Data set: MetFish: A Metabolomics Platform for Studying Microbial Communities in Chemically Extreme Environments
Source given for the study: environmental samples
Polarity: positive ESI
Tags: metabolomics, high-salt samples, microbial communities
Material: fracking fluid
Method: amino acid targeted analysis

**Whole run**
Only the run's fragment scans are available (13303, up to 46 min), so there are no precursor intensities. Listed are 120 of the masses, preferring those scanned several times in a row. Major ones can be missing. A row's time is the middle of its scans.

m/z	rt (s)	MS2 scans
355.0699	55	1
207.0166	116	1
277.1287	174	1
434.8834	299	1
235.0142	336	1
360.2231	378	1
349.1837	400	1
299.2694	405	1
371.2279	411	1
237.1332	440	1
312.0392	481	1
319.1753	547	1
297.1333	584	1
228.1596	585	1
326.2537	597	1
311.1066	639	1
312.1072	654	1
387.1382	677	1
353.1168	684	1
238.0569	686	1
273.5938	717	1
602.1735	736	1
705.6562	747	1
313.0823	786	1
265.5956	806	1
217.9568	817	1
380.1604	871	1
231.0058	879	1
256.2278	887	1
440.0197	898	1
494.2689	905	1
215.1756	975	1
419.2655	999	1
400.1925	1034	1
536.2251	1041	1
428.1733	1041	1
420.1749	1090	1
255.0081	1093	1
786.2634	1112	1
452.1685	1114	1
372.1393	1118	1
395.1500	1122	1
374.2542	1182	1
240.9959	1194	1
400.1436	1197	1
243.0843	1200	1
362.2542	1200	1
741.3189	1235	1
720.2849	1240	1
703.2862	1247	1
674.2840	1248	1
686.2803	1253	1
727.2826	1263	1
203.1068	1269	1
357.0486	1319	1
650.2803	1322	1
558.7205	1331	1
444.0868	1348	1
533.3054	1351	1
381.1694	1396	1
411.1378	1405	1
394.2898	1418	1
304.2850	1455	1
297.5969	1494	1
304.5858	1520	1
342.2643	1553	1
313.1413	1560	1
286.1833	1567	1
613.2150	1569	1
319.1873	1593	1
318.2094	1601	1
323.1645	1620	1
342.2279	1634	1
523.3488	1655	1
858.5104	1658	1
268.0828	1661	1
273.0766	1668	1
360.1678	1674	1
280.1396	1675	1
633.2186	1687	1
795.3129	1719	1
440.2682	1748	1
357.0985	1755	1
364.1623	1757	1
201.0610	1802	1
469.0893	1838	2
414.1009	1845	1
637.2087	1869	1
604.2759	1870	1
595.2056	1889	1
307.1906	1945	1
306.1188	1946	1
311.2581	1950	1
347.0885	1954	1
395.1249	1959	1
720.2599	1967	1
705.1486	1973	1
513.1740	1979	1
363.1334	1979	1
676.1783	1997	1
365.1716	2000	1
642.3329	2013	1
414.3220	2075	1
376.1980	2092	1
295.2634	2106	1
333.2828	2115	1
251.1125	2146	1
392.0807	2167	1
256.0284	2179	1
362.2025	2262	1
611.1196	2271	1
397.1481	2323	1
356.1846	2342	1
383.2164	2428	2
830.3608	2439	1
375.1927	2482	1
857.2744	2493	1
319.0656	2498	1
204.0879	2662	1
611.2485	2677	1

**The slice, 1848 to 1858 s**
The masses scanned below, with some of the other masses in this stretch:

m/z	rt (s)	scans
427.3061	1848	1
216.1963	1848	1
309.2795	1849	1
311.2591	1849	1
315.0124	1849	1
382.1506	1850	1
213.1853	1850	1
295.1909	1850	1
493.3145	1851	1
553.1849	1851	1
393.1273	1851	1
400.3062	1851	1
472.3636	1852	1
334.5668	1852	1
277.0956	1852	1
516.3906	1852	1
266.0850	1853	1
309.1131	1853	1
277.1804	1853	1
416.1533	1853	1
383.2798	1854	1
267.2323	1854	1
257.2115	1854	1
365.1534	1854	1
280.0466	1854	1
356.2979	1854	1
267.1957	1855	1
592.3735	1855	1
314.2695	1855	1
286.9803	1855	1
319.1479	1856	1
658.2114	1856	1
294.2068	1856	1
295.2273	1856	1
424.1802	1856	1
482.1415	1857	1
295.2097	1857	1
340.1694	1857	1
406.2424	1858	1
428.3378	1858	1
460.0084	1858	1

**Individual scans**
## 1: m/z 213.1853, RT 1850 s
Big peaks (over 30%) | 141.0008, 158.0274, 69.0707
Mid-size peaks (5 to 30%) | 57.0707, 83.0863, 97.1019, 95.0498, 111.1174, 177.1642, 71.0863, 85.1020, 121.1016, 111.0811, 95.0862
Neutral losses: 2 H2O to 177.1642. Fragment formulas: 83.0863 C6H11+, 69.0707 C5H9+, 57.0707 C4H9+. C13H25O2+; most likely C13H24O2 as [M+H]+. No structure assigned. Some main peaks are unassigned, so the spectrum may be mixed.

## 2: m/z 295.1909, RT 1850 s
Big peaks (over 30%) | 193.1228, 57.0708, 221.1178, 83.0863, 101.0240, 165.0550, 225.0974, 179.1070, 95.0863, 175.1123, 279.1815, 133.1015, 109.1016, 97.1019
Assigned product ions: 221.1178 C13H17O3+, 193.1228 C12H17O2+, 165.0550 C9H9O3+, 101.0240 C4H5O3+, 83.0863 C6H11+, 57.0708 C4H9+. Ion formula C17H27O4+; adduct and structure open.
Chance of each structure for C17H26O4 [M+H]+:
- 13% CC(C)(C)C1=CC(O)(CCC(=O)O)C=C(C(C)(C)C)C1=O
- 87% other

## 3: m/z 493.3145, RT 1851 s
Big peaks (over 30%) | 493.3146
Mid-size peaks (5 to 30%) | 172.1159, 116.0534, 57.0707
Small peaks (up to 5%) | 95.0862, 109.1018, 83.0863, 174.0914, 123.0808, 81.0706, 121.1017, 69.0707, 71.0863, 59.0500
Low-mass fragments fit 123.0808 C8H11O+, 109.1018 C8H13+, 95.0862 C7H11+, 83.0863 C6H11+, 57.0707 C4H9+.

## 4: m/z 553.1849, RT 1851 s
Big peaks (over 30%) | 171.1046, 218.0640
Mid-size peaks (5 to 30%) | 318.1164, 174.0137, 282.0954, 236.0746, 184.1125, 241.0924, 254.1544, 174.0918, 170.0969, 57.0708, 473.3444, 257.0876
Low-mass fragments fit 57.0708 C4H9+.

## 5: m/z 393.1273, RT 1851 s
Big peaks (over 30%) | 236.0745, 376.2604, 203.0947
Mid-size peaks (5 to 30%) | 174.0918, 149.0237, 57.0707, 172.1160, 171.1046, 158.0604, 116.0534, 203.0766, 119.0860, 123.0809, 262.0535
Low-mass fragments fit 123.0809 C8H11O+, 119.0860 C9H11+, 57.0707 C4H9+.

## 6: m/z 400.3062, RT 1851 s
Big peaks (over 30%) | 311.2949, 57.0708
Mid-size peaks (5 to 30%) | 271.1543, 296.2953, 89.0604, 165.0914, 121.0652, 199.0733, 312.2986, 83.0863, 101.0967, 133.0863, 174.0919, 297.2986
Peaks explained: 311.2949 C20H39O2+, 57.0708 C4H9+. Ion formula C22H42NO5+; adduct and structure open.

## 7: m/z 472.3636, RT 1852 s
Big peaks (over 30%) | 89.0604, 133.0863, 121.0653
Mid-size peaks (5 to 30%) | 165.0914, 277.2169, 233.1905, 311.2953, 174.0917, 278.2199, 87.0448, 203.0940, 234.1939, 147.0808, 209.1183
Fragments: 311.2953 C20H39O2+, 233.1905 C16H25O+, 165.0914 C10H13O2+, 147.0808 C10H11O+, 121.0653 C8H9O+, 87.0448 C4H7O2+. C26H50NO6+; most likely C26H46O6 as [M+NH4]+. No structure assigned. Class: Benzene and substituted derivatives.
Chance of each structure for C26H46O6 [M+NH4]+:
- 50% CCOCCOCCOCCOCCOCCOc1ccc(C(C)(C)CC(C)(C)C)cc1
- 50% other

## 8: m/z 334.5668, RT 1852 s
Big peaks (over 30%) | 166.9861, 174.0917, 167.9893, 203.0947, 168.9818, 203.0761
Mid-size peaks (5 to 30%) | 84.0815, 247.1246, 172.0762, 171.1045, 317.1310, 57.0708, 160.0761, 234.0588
Low-mass fragments fit 84.0815 C5H10N+, 57.0708 C4H9+. Possible markers: 84.0815 (lysine or pipecolate immonium).

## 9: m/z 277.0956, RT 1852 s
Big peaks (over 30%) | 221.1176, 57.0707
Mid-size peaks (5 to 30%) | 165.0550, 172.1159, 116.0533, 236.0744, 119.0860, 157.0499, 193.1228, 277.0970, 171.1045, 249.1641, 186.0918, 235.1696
Low-mass fragments fit 119.0860 C9H11+, 57.0707 C4H9+.

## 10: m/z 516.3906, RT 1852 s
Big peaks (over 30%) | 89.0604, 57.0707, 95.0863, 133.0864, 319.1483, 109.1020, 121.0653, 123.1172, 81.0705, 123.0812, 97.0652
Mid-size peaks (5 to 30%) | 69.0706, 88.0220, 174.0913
Formula candidates: C28H54NO7+, score 0.52. Under C28H54NO7+: peaks explained: 123.1172 C9H15+, 121.0653 C8H9O+, 109.1020 C8H13+, 95.0863 C7H11+, 81.0705 C6H9+, 57.0707 C4H9+.

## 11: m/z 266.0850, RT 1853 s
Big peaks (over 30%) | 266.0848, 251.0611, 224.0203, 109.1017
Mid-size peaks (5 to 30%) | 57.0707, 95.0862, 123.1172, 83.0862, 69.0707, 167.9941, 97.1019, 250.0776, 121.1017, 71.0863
Ion formula probably C13H16NO3S+. The call may need more than this one scan.

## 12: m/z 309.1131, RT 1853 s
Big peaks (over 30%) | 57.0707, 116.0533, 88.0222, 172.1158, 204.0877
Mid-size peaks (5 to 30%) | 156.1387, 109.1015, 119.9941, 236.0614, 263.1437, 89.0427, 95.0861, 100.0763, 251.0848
Assigned ions: 204.0877 C9H18NS2+, 172.1158 C9H18NS+, 156.1387 C9H18NO+, 116.0533 C5H10NS+, 88.0222 C3H6NS+, 57.0707 C4H9+. Ion formula probably C12H25N2OS3+.

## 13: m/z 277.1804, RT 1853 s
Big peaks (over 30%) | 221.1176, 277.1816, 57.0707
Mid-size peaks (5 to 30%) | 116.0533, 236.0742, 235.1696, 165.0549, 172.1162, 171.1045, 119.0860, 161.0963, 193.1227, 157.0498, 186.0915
Fragment formulas: 235.1696 C15H23O2+, 221.1176 C13H17O3+, 57.0707 C4H9+. Ion formula C17H25O3+; adduct and structure open.

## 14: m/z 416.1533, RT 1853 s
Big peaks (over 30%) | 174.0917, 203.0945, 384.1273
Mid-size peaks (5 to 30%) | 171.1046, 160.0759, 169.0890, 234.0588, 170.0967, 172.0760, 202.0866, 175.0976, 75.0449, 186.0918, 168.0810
Neutral losses: CH4O to 384.1273. Fragments: 384.1273 C21H22NO4S+, 234.0588 C12H12NO2S+, 160.0759 C10H10NO+. C22H26NO5S+; most likely C22H25NO5S as [M+H]+. No structure assigned. Class: Benzene and substituted derivatives.
Chance of each structure for C22H25NO5S [M+H]+:
- 38% CCCCOc1ccc(S(=O)(=O)n2cc(CCC=O)c3cc(OC)ccc32)cc1
- 5% CCCCOc1ccc(S(=O)(=O)N2CC(C=CC=O)c3cc(OC)ccc32)cc1
- 57% other

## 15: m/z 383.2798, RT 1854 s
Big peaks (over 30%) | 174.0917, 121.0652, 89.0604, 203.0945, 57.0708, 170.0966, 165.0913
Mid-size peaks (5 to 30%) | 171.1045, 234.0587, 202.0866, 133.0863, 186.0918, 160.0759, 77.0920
Assigned ions: 165.0913 C10H13O2+, 121.0652 C8H9O+, 57.0708 C4H9+. Ion formula probably C22H39O5+. Some main peaks are unassigned, so the spectrum may be mixed.

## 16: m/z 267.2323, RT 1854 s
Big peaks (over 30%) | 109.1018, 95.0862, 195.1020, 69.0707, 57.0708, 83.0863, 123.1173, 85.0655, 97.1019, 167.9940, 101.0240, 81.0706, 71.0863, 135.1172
Assigned ions: 109.1018 C8H13+, 95.0862 C7H11+, 69.0707 C5H9+. Ion formula C17H31O2+; adduct and structure open.

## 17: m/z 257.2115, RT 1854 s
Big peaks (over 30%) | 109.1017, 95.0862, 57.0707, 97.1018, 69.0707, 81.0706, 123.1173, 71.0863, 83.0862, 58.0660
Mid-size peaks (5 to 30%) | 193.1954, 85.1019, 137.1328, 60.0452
Assigned ions: 109.1017 C8H13+, 95.0862 C7H11+. C15H29O3+; most likely C15H28O3 as [M+H]+. No structure assigned.

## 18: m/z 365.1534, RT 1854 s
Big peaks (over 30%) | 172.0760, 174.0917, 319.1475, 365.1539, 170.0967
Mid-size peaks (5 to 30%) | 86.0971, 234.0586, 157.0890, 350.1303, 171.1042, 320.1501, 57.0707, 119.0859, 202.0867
Fragment formulas: 172.0760 C11H10NO+, 86.0971 C5H12N+. Tentatively CC(C)CC(NS(=O)(=O)c1cccc2c(N(C)C)cccc12)C(=O)O or a related isomer (C18H24N2O4S, [M+H]+).
Chance of each structure for C18H24N2O4S [M+H]+:
- 5% CC(C)CC(NS(=O)(=O)c1cccc2c(N(C)C)cccc12)C(=O)O
- 5% CCC(C)C(NS(=O)(=O)c1cccc2c(N(C)C)cccc12)C(=O)O
- 90% other

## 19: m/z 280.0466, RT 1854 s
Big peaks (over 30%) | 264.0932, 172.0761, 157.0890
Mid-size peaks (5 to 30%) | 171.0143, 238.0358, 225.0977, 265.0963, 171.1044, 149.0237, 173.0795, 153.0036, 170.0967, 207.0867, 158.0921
Neutral losses: C2H2O to 238.0358.

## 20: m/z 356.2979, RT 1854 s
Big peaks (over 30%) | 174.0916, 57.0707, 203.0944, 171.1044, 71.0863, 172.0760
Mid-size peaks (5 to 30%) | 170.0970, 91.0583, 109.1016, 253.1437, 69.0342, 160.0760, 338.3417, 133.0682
Low-mass fragments fit 109.1016 C8H13+, 71.0863 C5H11+, 69.0342 C4H5O+, 57.0707 C4H9+.

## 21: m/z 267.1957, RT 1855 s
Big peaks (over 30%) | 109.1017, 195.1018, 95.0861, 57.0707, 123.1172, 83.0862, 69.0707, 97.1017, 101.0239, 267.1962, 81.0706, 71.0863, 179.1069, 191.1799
Assigned ions: 195.1018 C11H15O3+, 109.1017 C8H13+, 95.0861 C7H11+, 57.0707 C4H9+. Ion formula C16H27O3+; adduct and structure open.

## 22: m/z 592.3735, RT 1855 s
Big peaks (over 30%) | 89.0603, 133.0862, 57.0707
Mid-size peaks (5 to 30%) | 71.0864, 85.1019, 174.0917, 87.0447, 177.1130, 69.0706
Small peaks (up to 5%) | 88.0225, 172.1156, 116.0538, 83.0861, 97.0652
Fragments: 133.0862 C6H13O3+, 89.0603 C4H9O2+, 87.0447 C4H7O2+, 85.1019 C6H13+, 71.0864 C5H11+, 57.0707 C4H9+. Tentatively CCCCCCCCCCCCOCCOCCOCCOCCOCCOCCOCCOS(=O)(=O)O or a related isomer (C26H54O11S, [M+NH4]+). Class: Organic sulfuric acids and derivatives.

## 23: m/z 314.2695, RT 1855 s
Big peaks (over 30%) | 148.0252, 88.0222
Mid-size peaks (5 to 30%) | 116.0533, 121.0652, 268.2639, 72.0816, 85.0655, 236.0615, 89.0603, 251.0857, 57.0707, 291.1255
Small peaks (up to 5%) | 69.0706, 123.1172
Assigned product ions: 268.2639 C17H34NO+, 121.0652 C8H9O+, 72.0816 C4H10N+. Ion formula probably C18H36NO3+. Some main peaks are unassigned, so the spectrum may be mixed.

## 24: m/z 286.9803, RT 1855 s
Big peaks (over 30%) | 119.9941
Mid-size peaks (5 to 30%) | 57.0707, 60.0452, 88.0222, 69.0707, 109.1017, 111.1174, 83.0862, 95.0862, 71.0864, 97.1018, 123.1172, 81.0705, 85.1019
Low-mass fragments fit 83.0862 C6H11+, 71.0864 C5H11+, 69.0707 C5H9+, 60.0452 C2H6NO+, 57.0707 C4H9+.

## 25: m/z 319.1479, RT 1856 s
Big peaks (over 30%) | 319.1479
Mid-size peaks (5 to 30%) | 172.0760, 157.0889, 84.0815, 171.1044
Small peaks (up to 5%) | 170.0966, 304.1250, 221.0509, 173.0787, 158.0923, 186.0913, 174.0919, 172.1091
Assigned product ions: 172.0760 C11H10NO+, 84.0815 C5H10N+. Ion formula C17H23N2O2S+; adduct and structure open. Class: Naphthalenes. May be an in-source fragment.

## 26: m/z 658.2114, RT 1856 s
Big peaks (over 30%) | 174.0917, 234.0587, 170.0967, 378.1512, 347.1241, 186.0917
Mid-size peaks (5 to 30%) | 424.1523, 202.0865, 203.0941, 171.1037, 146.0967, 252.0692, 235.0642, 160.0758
Low-mass fragments fit 146.0967 C10H12N+.

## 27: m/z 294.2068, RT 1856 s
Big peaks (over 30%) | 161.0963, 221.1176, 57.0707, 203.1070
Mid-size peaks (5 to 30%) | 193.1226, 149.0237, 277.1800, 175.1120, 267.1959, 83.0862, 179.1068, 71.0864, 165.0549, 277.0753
Assigned product ions: 221.1176 C13H17O3+, 193.1226 C12H17O2+, 161.0963 C11H13O+, 57.0707 C4H9+. Ion formula C17H28NO3+; adduct and structure open.

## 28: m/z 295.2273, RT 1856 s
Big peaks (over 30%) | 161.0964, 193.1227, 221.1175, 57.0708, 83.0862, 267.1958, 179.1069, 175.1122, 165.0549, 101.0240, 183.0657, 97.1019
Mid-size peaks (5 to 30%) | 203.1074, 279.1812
Fragments: 193.1227 C12H17O2+, 161.0964 C11H13O+, 57.0708 C4H9+. Ion formula C18H31O3+; adduct and structure open.

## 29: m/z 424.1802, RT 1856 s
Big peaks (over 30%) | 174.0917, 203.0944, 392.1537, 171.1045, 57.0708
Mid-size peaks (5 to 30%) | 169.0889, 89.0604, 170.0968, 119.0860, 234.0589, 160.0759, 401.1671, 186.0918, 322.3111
Low-mass fragments fit 119.0860 C9H11+, 89.0604 C4H9O2+, 57.0708 C4H9+. Possible markers: 89.0604 (polyethylene glycol unit). Formula candidates: C21H30NO6S+, score 0.17.

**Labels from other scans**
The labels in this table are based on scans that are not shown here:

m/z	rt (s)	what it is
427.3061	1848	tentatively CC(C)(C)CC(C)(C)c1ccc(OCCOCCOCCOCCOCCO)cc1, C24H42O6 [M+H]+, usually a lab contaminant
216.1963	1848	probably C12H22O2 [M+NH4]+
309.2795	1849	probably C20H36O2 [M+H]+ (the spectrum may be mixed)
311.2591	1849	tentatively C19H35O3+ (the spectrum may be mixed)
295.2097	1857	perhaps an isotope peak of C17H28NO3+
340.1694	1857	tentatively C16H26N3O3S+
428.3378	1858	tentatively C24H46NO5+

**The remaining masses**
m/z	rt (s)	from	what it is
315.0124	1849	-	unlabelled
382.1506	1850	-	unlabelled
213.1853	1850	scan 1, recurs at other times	probably C13H24O2 [M+H]+ (the spectrum may be mixed) (perhaps background, or a peak's tail)
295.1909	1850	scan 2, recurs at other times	C17H27O4+ (perhaps background, or a peak's tail)
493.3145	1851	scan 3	unlabelled
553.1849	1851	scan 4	unlabelled
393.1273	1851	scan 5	unlabelled
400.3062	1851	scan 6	C22H42NO5+
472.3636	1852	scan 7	probably C26H46O6 [M+NH4]+
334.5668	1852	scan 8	unlabelled
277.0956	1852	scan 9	unlabelled
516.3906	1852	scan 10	unlabelled
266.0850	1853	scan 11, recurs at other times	tentatively C13H16NO3S+ (perhaps background, or a peak's tail)
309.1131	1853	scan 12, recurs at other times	tentatively C12H25N2OS3+ (perhaps background, or a peak's tail)
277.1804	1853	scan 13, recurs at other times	C17H25O3+ (perhaps background, or a peak's tail)
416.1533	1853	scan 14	probably C22H25NO5S [M+H]+
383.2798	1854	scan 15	tentatively C22H39O5+ (the spectrum may be mixed)
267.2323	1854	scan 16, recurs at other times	C17H31O2+ (perhaps background, or a peak's tail)
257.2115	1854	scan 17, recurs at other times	probably C15H28O3 [M+H]+ (perhaps background, or a peak's tail)
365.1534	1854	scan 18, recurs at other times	tentatively CC(C)CC(NS(=O)(=O)c1cccc2c(N(C)C)cccc12)C(=O)O or an isomer, C18H24N2O4S [M+H]+ (perhaps background, or a peak's tail)
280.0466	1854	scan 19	unlabelled
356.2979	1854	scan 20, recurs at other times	unlabelled (perhaps background, or a peak's tail)
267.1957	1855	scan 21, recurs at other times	C16H27O3+ (perhaps background, or a peak's tail)
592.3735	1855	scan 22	tentatively CCCCCCCCCCCCOCCOCCOCCOCCOCCOCCOCCOS(=O)(=O)O or an isomer, C26H54O11S [M+NH4]+, usually a lab contaminant
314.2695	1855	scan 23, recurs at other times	tentatively C18H36NO3+ (the spectrum may be mixed) (perhaps background, or a peak's tail)
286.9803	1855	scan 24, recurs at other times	unlabelled (perhaps background, or a peak's tail)
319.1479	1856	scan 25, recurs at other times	C17H23N2O2S+ (perhaps background, or a peak's tail)
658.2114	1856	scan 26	unlabelled
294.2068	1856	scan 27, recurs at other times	C17H28NO3+ (perhaps background, or a peak's tail)
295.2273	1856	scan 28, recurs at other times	C18H31O3+ (perhaps background, or a peak's tail)
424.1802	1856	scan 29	unlabelled
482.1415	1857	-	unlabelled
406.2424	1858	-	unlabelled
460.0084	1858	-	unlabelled